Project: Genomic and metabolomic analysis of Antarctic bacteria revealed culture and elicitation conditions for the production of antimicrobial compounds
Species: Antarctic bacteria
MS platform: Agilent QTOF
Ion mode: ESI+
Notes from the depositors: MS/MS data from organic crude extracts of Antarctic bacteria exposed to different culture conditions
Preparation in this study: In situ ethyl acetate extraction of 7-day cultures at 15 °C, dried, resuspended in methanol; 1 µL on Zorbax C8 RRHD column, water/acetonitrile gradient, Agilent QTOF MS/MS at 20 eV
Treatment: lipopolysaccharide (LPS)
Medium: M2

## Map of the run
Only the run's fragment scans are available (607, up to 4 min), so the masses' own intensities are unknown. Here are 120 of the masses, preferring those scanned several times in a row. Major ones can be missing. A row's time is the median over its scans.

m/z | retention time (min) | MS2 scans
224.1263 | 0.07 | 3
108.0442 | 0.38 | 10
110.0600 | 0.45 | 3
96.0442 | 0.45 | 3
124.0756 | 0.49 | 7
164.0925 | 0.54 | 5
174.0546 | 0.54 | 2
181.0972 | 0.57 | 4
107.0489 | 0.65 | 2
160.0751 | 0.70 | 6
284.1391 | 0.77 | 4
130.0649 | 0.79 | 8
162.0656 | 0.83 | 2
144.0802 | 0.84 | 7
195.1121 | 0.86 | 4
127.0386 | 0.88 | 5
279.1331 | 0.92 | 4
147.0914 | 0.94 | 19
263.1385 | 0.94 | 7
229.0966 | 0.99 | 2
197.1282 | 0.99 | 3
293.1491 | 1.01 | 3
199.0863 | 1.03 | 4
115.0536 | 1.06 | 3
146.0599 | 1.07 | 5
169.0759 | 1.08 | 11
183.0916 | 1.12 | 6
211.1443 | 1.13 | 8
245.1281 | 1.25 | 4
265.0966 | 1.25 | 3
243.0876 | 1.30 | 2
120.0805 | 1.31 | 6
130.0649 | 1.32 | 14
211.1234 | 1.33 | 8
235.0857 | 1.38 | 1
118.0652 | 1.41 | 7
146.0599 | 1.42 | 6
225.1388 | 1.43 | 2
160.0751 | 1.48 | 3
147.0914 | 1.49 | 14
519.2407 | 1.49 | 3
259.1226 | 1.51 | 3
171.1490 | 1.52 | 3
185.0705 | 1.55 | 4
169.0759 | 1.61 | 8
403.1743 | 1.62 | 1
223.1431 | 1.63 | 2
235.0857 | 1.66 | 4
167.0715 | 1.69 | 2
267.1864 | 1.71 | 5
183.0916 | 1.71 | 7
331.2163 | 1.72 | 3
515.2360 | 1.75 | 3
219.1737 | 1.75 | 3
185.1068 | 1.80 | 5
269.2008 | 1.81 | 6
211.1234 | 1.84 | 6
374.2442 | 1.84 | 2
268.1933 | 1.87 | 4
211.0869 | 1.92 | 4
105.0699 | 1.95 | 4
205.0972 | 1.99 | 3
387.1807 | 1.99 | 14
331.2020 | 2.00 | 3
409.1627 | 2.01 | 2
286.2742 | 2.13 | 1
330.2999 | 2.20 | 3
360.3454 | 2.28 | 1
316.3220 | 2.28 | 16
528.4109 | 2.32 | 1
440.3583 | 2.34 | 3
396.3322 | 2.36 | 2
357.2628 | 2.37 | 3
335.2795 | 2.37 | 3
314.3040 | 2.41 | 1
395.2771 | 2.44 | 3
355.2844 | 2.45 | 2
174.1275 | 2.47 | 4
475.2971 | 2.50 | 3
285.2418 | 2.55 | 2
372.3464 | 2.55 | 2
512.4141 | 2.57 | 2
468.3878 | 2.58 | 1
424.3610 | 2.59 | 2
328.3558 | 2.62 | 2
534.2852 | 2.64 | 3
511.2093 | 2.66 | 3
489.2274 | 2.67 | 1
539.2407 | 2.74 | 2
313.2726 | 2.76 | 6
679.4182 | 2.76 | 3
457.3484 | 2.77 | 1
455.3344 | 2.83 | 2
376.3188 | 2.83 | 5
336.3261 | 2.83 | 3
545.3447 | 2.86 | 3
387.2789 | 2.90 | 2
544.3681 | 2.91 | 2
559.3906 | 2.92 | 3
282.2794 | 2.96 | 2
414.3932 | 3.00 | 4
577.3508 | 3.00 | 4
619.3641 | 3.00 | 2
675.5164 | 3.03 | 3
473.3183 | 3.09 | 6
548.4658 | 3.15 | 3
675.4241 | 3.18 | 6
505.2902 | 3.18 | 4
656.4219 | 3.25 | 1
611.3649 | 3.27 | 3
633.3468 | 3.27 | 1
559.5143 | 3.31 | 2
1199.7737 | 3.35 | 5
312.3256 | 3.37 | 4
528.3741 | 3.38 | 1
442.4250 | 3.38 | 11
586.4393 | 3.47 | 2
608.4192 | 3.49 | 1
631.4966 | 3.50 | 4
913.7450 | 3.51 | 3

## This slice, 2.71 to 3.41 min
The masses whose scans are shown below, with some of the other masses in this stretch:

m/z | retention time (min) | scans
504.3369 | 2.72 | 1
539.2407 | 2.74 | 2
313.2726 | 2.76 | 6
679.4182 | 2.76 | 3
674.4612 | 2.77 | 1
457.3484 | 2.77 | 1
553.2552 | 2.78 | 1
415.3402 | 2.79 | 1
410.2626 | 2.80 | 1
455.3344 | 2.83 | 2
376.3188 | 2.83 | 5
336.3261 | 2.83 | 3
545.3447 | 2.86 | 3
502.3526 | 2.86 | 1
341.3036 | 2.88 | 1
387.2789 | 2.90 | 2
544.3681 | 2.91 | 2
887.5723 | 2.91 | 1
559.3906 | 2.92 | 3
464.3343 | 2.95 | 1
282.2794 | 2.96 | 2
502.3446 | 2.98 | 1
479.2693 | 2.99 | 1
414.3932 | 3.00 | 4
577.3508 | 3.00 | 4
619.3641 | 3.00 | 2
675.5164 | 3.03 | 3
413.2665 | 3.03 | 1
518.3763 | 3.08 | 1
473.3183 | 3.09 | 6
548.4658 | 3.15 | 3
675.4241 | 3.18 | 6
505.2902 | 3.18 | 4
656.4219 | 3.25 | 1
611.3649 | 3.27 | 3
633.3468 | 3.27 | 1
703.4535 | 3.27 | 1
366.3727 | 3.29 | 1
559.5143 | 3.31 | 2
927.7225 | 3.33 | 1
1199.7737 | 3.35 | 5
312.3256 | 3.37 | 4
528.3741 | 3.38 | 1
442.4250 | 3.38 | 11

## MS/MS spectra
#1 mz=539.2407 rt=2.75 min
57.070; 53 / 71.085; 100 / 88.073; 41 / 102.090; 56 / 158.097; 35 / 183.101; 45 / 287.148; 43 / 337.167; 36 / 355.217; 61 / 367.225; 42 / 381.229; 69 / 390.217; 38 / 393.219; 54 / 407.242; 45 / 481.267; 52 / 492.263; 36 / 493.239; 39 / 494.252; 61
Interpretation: Losses from the precursor: CH2O2 to 493.239. Low-mass fragments fit 71.085 C5H11+, 57.070 C4H9+. No formula scored well. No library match.

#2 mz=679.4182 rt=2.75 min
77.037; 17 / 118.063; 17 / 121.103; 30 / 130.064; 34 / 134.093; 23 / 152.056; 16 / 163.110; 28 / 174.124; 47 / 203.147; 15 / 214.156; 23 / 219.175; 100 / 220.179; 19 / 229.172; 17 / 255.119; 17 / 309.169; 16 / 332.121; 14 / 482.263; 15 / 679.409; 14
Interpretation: Tentatively CC(C)(C)c1cc(CCC(=O)OCC(CO)(CO)COC(=O)CCc2cc(C(C)(C)C)c(O)c(C(C)(C)C)c2)cc(C(C)(C)C)c1O (C39H60O8, [M+Na]+). Class: Benzene and substituted derivatives. Another ion of the same compound would help confirm this.
Peaks: m/z 219.175 C15H23O+ | m/z 309.169 C17H25O5+ | m/z 679.409 C39H60NaO8+ (precursor)

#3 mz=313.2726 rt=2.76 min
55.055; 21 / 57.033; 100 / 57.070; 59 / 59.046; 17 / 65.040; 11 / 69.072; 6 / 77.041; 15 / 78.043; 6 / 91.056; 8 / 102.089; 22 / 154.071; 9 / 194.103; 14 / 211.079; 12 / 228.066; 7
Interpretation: Ion C19H37O3+, likely [M+H]+ of C19H36O3; structure open. A better scan would help confirm this.
Peaks: m/z 55.055 C4H7+ | m/z 57.033 C3H5O+ | m/z 57.070 C4H9+

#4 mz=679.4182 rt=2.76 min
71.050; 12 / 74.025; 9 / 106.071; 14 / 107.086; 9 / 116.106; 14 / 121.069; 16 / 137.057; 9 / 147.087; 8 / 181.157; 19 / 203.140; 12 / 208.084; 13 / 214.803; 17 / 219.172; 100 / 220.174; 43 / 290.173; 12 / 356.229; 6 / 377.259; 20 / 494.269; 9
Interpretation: Tentatively CC(C)(C)c1cc(CCC(=O)OCC(CO)(CO)COC(=O)CCc2cc(C(C)(C)C)c(O)c(C(C)(C)C)c2)cc(C(C)(C)C)c1O (C39H60O8, [M+Na]+). Class: Benzene and substituted derivatives. Another ion of the same compound would help confirm this.
Peaks: m/z 71.050 C4H7O+ | m/z 107.086 C8H11+ | m/z 137.057 C6H10NaO2+ | m/z 203.140 C12H20NaO+

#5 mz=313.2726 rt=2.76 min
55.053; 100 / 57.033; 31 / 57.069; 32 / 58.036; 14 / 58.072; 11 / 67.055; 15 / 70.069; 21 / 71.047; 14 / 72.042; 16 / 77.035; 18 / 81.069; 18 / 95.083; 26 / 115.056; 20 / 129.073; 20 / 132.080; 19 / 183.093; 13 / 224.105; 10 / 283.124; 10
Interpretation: Ion C19H37O3+, likely [M+H]+ of C19H36O3; structure open.
Peaks: m/z 55.053 C4H7+ | m/z 57.033 C3H5O+ | m/z 57.069 C4H9+ | m/z 67.055 C5H7+ | m/z 71.047 C4H7O+ | m/z 81.069 C6H9+

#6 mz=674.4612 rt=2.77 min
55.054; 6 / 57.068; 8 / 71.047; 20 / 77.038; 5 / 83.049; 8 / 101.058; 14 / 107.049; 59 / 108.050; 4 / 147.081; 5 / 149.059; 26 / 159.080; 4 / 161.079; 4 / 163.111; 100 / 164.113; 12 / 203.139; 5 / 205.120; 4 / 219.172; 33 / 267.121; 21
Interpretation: Comes out with scan 2, and the two masses fit one molecule, C39H60O8, as [M+Na]+ there and [M+NH4]+ here. Tentatively CC(C)(C)c1cc(CCC(=O)OCC(CO)(CO)COC(=O)CCc2cc(C(C)(C)C)c(O)c(C(C)(C)C)c2)cc(C(C)(C)C)c1O (C39H60O8, [M+NH4]+). Class: Benzene and substituted derivatives.
Peaks: m/z 55.054 C4H7+ | m/z 71.047 C4H7O+ | m/z 77.038 C6H5+ | m/z 83.049 C5H7O+ | m/z 101.058 C5H9O2+ | m/z 107.049 C7H7O+ | m/z 147.081 C10H11O+ | m/z 149.059 C9H9O2+ | m/z 163.111 C11H15O+ | m/z 205.120 C13H17O2+ | m/z 219.172 C15H23O+ | m/z 267.121 C14H19O5+
Possible structures for C39H60O8 [M+NH4]+ (probability): CC(C)(C)c1cc(CCC(=O)OCC(CO)(CO)COC(=O)CCc2cc(C(C)(C)C)c(O)c(C(C)(C)C)c2)cc(C(C)(C)C)c1O 0.60 | CC(C)(C)c1cc(CCC(=O)OCC(C)(COC(=O)CCc2cc(C(C)(C)C)c(O)c(C(C)(C)C)c2)C(O)O)cc(C(C)(C)C)c1O 0.03 | none of these 0.37

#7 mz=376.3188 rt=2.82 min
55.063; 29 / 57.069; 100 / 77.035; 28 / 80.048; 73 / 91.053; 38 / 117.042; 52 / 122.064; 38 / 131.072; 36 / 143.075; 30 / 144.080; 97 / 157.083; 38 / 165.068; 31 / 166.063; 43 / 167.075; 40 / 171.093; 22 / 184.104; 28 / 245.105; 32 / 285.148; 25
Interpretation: Low-mass fragments fit 57.069 C4H9+. Candidate ion formulas, none certain: C24H42NO2+, score 0.40. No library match.

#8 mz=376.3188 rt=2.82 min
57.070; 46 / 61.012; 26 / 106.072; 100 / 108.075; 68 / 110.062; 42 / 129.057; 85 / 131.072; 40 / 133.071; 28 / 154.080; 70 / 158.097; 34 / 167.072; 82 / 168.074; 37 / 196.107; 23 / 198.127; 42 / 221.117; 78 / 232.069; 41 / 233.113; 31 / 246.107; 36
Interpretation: Low-mass fragments fit 57.070 C4H9+. No formula scored well. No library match.

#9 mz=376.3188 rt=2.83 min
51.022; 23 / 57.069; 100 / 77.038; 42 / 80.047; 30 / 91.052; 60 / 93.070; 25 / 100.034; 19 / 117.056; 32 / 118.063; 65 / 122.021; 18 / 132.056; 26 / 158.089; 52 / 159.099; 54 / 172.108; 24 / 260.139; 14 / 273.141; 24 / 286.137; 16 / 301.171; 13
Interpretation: Low-mass fragments fit 93.070 C7H9+, 57.069 C4H9+. No formula scored well. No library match.

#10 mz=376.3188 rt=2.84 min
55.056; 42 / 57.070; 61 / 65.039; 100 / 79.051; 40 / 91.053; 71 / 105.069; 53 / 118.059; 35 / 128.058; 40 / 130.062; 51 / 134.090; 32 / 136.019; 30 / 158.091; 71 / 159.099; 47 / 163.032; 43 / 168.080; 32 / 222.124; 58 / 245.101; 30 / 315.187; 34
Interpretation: A weak lead: NAE 22:4, C24H41NO2, [M+H]+. Some main peaks are unassigned, so the spectrum may be mixed.

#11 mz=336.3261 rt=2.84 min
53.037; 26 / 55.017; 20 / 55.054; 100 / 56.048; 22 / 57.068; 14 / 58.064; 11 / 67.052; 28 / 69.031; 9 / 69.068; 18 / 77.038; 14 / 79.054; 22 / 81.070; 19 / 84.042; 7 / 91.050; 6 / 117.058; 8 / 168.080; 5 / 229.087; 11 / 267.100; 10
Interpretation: A weak lead: FA 22:2 amide, C22H41NO, [M+H]+.
Peaks: m/z 53.037 C4H5+ | m/z 55.017 C3H3O+ | m/z 55.054 C4H7+ | m/z 56.048 C3H6N+ | m/z 57.068 C4H9+ | m/z 58.064 C3H8N+ | m/z 69.068 C5H9+ | m/z 77.038 C6H5+ | m/z 79.054 C6H7+ | m/z 81.070 C6H9+

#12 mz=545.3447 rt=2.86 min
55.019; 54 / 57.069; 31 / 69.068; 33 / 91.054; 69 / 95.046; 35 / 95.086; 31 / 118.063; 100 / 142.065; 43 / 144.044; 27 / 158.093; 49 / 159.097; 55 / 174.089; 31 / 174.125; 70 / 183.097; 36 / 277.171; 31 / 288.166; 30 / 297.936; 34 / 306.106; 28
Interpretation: Low-mass fragments fit 142.065 C10H8N+, 95.086 C7H11+, 91.054 C7H7+, 69.068 C5H9+, 57.069 C4H9+, 55.019 C3H3O+. Possible markers: 91.054 (benzyl or tropylium). No formula scored well. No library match.

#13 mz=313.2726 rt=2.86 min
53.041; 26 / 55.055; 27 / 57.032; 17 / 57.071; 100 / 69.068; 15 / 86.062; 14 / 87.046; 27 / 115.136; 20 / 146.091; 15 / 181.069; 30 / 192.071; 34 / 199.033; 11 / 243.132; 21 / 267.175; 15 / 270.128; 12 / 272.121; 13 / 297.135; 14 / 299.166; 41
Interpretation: Tentative composition C19H37O3+. Some main peaks are unassigned, so the spectrum may be mixed.

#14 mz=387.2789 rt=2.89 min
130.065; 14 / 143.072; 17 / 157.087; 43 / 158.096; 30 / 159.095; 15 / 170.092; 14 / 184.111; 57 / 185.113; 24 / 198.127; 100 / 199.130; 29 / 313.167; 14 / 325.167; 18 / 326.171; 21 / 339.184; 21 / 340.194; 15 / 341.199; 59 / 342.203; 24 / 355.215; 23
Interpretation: Tentative composition C27H35N2+.

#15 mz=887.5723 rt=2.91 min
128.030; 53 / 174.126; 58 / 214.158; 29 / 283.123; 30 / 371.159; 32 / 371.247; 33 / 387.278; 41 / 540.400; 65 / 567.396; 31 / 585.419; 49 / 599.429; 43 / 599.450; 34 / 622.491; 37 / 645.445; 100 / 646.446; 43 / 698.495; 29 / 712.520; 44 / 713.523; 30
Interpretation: No formula scored well. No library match.

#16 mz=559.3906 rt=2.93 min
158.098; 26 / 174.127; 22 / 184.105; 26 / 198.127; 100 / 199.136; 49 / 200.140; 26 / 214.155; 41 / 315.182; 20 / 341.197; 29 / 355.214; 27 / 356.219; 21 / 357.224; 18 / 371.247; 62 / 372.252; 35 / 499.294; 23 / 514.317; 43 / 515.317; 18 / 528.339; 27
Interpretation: No formula scored well. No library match.

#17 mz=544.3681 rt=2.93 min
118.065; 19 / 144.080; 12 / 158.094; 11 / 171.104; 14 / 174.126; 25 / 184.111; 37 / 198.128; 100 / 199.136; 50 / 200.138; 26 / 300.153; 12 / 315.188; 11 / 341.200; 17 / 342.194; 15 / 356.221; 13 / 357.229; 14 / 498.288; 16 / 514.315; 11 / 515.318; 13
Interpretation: Tentative composition C38H46N3+.
Peaks: m/z 118.065 C8H8N+ | m/z 144.080 C10H10N+ | m/z 174.126 C12H16N+ | m/z 184.111 C13H14N+ | m/z 198.128 C14H16N+ | m/z 341.200 C24H25N2+ | m/z 342.194 C23H24N3+ | m/z 357.229 C25H29N2+ | m/z 514.315 C36H40N3+
Possible structures for C38H45N3 [M+H]+ (probability): CC1=CC(C)(C)Nc2ccc(Cc3cc(Cc4ccc5c(c4)C(C)=CC(C)(C)N5)c4c(c3)C(C)=CC(C)(C)N4)cc21 0.11 | CC1=CC(C)(C)Nc2ccc(C(C)(c3ccc4c(c3)C(C)=CC(C)(C)N4)c3ccc4c(c3)C(C)=CC(C)(C)N4)cc21 (in silico) 0.10 | none of these 0.79

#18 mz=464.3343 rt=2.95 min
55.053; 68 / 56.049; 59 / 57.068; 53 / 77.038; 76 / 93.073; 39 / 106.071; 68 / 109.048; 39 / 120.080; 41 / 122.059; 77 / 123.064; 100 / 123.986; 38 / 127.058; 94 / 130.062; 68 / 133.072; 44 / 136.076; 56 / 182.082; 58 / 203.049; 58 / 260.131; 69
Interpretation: Low-mass fragments fit 109.048 C3H9O4+, 57.068 C4H9+, 56.049 C3H6N+, 55.053 C4H7+. No formula scored well. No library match.

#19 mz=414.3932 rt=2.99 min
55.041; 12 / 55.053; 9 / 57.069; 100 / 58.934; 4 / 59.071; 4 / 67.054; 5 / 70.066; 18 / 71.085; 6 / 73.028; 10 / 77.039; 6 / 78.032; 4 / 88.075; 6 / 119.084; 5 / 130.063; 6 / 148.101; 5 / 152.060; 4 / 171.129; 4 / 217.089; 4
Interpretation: Candidate ion formulas, none certain: C25H52NO3+, score 0.76. Top candidate: [M+H]+ of C25H51NO3. If C25H52NO3+: peaks explained: 119.084 C9H11+, 88.075 C4H10NO+, 77.039 C6H5+, 73.028 C3H5O2+, 71.085 C5H11+, 70.066 C4H8N+, 67.054 C5H7+, 57.069 C4H9+, 55.053 C4H7+. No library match.

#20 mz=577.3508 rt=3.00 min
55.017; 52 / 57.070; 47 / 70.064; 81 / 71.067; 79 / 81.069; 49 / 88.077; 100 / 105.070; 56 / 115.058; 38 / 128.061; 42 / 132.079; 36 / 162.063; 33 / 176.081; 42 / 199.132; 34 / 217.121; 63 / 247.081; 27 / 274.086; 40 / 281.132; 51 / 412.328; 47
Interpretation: Low-mass fragments fit 88.077 C4H10NO+, 70.064 C4H8N+, 57.070 C4H9+, 55.017 C3H3O+. Possible markers: 70.064 (proline immonium). No formula scored well. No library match.

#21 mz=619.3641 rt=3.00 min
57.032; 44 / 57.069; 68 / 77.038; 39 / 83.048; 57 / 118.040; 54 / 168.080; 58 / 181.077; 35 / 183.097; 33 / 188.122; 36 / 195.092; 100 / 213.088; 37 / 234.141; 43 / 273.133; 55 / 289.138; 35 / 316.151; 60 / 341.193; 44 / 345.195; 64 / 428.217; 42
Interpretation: Low-mass fragments fit 57.069 C4H9+. No formula scored well. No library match.

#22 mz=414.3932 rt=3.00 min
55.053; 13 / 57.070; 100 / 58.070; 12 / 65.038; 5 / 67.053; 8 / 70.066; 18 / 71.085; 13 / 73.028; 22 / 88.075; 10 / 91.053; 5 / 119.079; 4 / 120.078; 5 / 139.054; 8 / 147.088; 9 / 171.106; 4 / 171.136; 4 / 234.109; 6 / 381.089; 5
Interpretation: Candidate ion formulas, none certain: C25H52NO3+, score 0.57. Top candidate: [M+H]+ of C25H51NO3. If C25H52NO3+: peaks explained: 91.053 C7H7+, 88.075 C4H10NO+, 73.028 C3H5O2+, 71.085 C5H11+, 70.066 C4H8N+, 67.053 C5H7+, 65.038 C5H5+, 57.070 C4H9+, 55.053 C4H7+. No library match.

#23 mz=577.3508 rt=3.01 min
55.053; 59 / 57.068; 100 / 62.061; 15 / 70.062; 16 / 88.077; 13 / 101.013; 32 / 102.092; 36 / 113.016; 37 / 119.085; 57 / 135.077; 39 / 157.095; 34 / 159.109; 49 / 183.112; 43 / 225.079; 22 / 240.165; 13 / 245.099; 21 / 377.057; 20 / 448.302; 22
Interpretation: Tentative composition C37H45N4O2+.
Peaks: m/z 55.053 C4H7+ | m/z 62.061 C2H8NO+ | m/z 88.077 C4H10NO+ | m/z 102.092 C5H12NO+ | m/z 119.085 C9H11+ | m/z 157.095 C7H13N2O2+ | m/z 183.112 C9H15N2O2+ | m/z 448.302 C33H38N+

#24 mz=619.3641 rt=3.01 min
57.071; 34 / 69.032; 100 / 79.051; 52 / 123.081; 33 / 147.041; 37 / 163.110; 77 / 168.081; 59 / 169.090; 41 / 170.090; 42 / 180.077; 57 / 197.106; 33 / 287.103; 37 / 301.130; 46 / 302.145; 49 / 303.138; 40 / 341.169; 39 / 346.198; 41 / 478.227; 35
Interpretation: Low-mass fragments fit 123.081 C8H11O+, 57.071 C4H9+. No formula scored well. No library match.

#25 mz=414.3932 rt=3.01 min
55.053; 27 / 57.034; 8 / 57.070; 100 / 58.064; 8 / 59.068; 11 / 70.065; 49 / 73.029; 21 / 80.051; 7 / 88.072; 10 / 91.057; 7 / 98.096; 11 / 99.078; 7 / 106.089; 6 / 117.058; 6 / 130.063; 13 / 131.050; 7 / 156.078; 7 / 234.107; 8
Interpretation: Candidate ion formulas, none certain: C25H52NO3+, score 0.69. Top candidate: [M+H]+ of C25H51NO3. If C25H52NO3+: fragments: 98.096 C6H12N+, 73.029 C3H5O2+, 70.065 C4H8N+, 58.064 C3H8N+, 57.070 C4H9+, 57.034 C3H5O+, 55.053 C4H7+. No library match.

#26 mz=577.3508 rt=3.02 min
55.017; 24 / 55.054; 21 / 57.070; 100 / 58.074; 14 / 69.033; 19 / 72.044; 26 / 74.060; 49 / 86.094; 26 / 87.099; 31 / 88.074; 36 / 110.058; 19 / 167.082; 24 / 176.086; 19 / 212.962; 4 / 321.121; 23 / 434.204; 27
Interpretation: Low-mass fragments fit 88.074 C4H10NO+, 74.060 C3H8NO+, 72.044 C3H6NO+, 57.070 C4H9+, 55.054 C4H7+, 55.017 C3H3O+. No formula scored well. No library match.

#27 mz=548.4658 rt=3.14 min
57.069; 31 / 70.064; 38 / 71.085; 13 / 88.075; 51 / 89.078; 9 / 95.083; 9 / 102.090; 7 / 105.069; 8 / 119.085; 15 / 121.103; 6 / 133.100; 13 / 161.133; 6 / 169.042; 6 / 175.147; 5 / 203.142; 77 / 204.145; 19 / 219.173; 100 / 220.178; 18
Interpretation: Low-mass fragments fit 88.075 C4H10NO+, 71.085 C5H11+, 70.064 C4H8N+, 57.069 C4H9+. Possible markers: 70.064 (proline immonium). No formula scored well. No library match.

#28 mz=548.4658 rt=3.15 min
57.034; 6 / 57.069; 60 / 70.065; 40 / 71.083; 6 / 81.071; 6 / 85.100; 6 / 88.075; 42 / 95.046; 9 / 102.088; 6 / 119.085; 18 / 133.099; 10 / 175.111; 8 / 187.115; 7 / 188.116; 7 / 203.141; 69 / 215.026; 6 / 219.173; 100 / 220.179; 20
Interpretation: Low-mass fragments fit 119.085 C9H11+, 88.075 C4H10NO+, 85.100 C6H13+, 81.071 C6H9+, 70.065 C4H8N+, 57.069 C4H9+, 57.034 C3H5O+. Possible markers: 70.065 (proline immonium). No formula scored well. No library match.

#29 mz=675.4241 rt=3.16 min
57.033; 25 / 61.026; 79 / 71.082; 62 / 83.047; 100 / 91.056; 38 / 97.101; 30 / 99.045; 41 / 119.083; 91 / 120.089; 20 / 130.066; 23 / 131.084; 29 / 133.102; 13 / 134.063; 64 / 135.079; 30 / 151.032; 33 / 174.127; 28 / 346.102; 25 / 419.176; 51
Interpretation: Low-mass fragments fit 97.101 C7H13+, 57.033 C3H5O+. No formula scored well. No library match.

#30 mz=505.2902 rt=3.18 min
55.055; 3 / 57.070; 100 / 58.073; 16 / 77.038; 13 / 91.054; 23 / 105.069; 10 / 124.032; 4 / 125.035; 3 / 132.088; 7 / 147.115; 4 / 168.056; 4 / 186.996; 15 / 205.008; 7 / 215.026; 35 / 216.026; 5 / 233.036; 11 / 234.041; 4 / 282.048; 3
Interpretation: Tentative composition C29H46O3PS+.
Peaks: m/z 57.070 C4H9+ | m/z 77.038 C6H5+ | m/z 91.054 C7H7+ | m/z 105.069 C8H9+ | m/z 147.115 C11H15+
Possible structures for C29H45O3PS [M+H]+ (probability): CSP(=O)(Oc1ccc(C(C)(C)C)cc1C(C)(C)C)Oc1ccc(C(C)(C)C)cc1C(C)(C)C (in silico) 0.15 | none of these 0.85

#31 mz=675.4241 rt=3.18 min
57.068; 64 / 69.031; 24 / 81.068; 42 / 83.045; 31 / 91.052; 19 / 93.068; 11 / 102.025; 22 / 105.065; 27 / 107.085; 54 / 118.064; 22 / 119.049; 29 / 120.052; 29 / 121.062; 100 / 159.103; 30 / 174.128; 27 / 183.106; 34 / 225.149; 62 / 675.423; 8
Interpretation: Low-mass fragments fit 174.128 C12H16N+, 107.085 C8H11+. No formula scored well. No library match.

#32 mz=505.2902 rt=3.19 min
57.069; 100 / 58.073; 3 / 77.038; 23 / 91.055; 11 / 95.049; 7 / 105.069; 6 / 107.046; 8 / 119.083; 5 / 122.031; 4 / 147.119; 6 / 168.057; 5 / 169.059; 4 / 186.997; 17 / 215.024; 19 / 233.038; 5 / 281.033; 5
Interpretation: Tentative composition C29H46O3PS+.
Peaks: m/z 57.069 C4H9+ | m/z 77.038 C6H5+ | m/z 91.055 C7H7+ | m/z 105.069 C8H9+ | m/z 147.119 C8H19S+
Possible structures for C29H45O3PS [M+H]+ (probability): CSP(=O)(Oc1ccc(C(C)(C)C)cc1C(C)(C)C)Oc1ccc(C(C)(C)C)cc1C(C)(C)C (in silico) 0.15 | none of these 0.85

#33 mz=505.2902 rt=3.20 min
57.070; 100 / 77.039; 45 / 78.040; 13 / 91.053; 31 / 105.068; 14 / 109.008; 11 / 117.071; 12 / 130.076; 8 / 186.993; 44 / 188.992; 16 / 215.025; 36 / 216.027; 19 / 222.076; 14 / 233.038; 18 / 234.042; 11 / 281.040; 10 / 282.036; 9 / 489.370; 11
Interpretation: Tentative composition C29H46O3PS+.
Peaks: m/z 57.070 C4H9+ | m/z 77.039 C6H5+ | m/z 91.053 C7H7+ | m/z 117.071 C9H9+ | m/z 281.040 C13H14O3PS+
Possible structures for C29H45O3PS [M+H]+ (probability): CSP(=O)(Oc1ccc(C(C)(C)C)cc1C(C)(C)C)Oc1ccc(C(C)(C)C)cc1C(C)(C)C (in silico) 0.15 | none of these 0.85

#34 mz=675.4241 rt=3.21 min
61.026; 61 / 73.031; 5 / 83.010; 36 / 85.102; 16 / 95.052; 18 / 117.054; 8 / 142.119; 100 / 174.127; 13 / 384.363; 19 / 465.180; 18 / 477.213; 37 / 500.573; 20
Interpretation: Low-mass fragments fit 117.054 C5H9O3+, 85.102 C6H13+. No formula scored well. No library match.

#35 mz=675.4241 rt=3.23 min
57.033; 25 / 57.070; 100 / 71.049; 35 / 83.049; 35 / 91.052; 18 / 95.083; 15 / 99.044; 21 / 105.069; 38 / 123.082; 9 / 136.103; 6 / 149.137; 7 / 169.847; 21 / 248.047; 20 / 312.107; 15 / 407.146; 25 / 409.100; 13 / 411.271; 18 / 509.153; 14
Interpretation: Low-mass fragments fit 57.070 C4H9+, 57.033 C3H5O+. No formula scored well. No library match.

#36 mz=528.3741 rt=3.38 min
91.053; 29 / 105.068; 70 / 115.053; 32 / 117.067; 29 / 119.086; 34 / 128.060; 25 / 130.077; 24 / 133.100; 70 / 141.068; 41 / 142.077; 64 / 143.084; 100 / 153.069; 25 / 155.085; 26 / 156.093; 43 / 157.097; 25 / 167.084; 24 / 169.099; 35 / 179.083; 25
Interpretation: No formula scored well. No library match.

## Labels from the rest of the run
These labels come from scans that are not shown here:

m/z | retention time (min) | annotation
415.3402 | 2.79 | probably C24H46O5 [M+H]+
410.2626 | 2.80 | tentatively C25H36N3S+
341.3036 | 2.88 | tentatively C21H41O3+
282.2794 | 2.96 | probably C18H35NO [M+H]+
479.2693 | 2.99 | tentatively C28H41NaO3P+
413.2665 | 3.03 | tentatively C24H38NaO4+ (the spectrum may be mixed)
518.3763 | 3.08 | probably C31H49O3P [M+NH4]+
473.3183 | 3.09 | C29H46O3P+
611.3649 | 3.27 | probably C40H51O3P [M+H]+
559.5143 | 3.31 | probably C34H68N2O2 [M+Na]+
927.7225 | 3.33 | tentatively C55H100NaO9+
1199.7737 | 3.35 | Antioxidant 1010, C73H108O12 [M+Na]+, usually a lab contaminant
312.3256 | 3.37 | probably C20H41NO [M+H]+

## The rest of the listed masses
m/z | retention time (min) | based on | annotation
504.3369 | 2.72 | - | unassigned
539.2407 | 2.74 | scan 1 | unassigned
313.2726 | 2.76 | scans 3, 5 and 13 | probably C19H36O3 [M+H]+
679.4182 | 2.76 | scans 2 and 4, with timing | probably [M+Na]+ of the molecule that gives 674.4612 (C39H60O8), usually a lab contaminant
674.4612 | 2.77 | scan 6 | tentatively CC(C)(C)c1cc(CCC(=O)OCC(CO)(CO)COC(=O)CCc2cc(C(C)(C)C)c(O)c(C(C)(C)C)c2)cc(C(C)(C)C)c1O, C39H60O8 [M+NH4]+, usually a lab contaminant
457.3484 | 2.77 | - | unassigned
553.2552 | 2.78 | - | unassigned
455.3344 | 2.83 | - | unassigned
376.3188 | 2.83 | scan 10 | tentatively NAE 22:4, C24H41NO2 [M+H]+ (the spectrum may be mixed)
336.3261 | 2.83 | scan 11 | tentatively FA 22:2 amide, C22H41NO [M+H]+, usually a lab contaminant
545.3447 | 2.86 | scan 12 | unassigned
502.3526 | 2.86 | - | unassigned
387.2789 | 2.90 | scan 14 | tentatively C27H35N2+
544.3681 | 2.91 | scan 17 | tentatively C38H46N3+
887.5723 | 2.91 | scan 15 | unassigned
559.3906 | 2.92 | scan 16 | unassigned
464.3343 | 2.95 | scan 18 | unassigned
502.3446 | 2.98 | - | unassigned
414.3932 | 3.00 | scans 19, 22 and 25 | unassigned
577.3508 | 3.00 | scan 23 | tentatively C37H45N4O2+
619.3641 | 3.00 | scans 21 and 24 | unassigned
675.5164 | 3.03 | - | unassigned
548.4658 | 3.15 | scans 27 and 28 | unassigned
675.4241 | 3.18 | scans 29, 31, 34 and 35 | unassigned
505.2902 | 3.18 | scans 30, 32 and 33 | tentatively C29H46O3PS+
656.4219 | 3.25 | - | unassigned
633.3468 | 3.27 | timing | probably [M+Na]+ of the molecule that gives 611.3649 (C40H51O3P)
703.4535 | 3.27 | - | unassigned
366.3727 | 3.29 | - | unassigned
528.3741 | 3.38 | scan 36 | unassigned
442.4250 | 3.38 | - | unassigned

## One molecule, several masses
- At 2.77 min, 2 masses probably come from one molecule, tentatively CC(C)(C)c1cc(CCC(=O)OCC(CO)(CO)COC(=O)CCc2cc(C(C)(C)C)c(O)c(C(C)(C)C)c2)cc(C(C)(C)C)c1O (C39H60O8), usually a lab contaminant: 674.4612 [M+NH4]+ and 679.4182 [M+Na]+.
- At 3.27 min, 2 masses probably come from one molecule, C40H51O3P: 611.3649 [M+H]+ and 633.3468 [M+Na]+.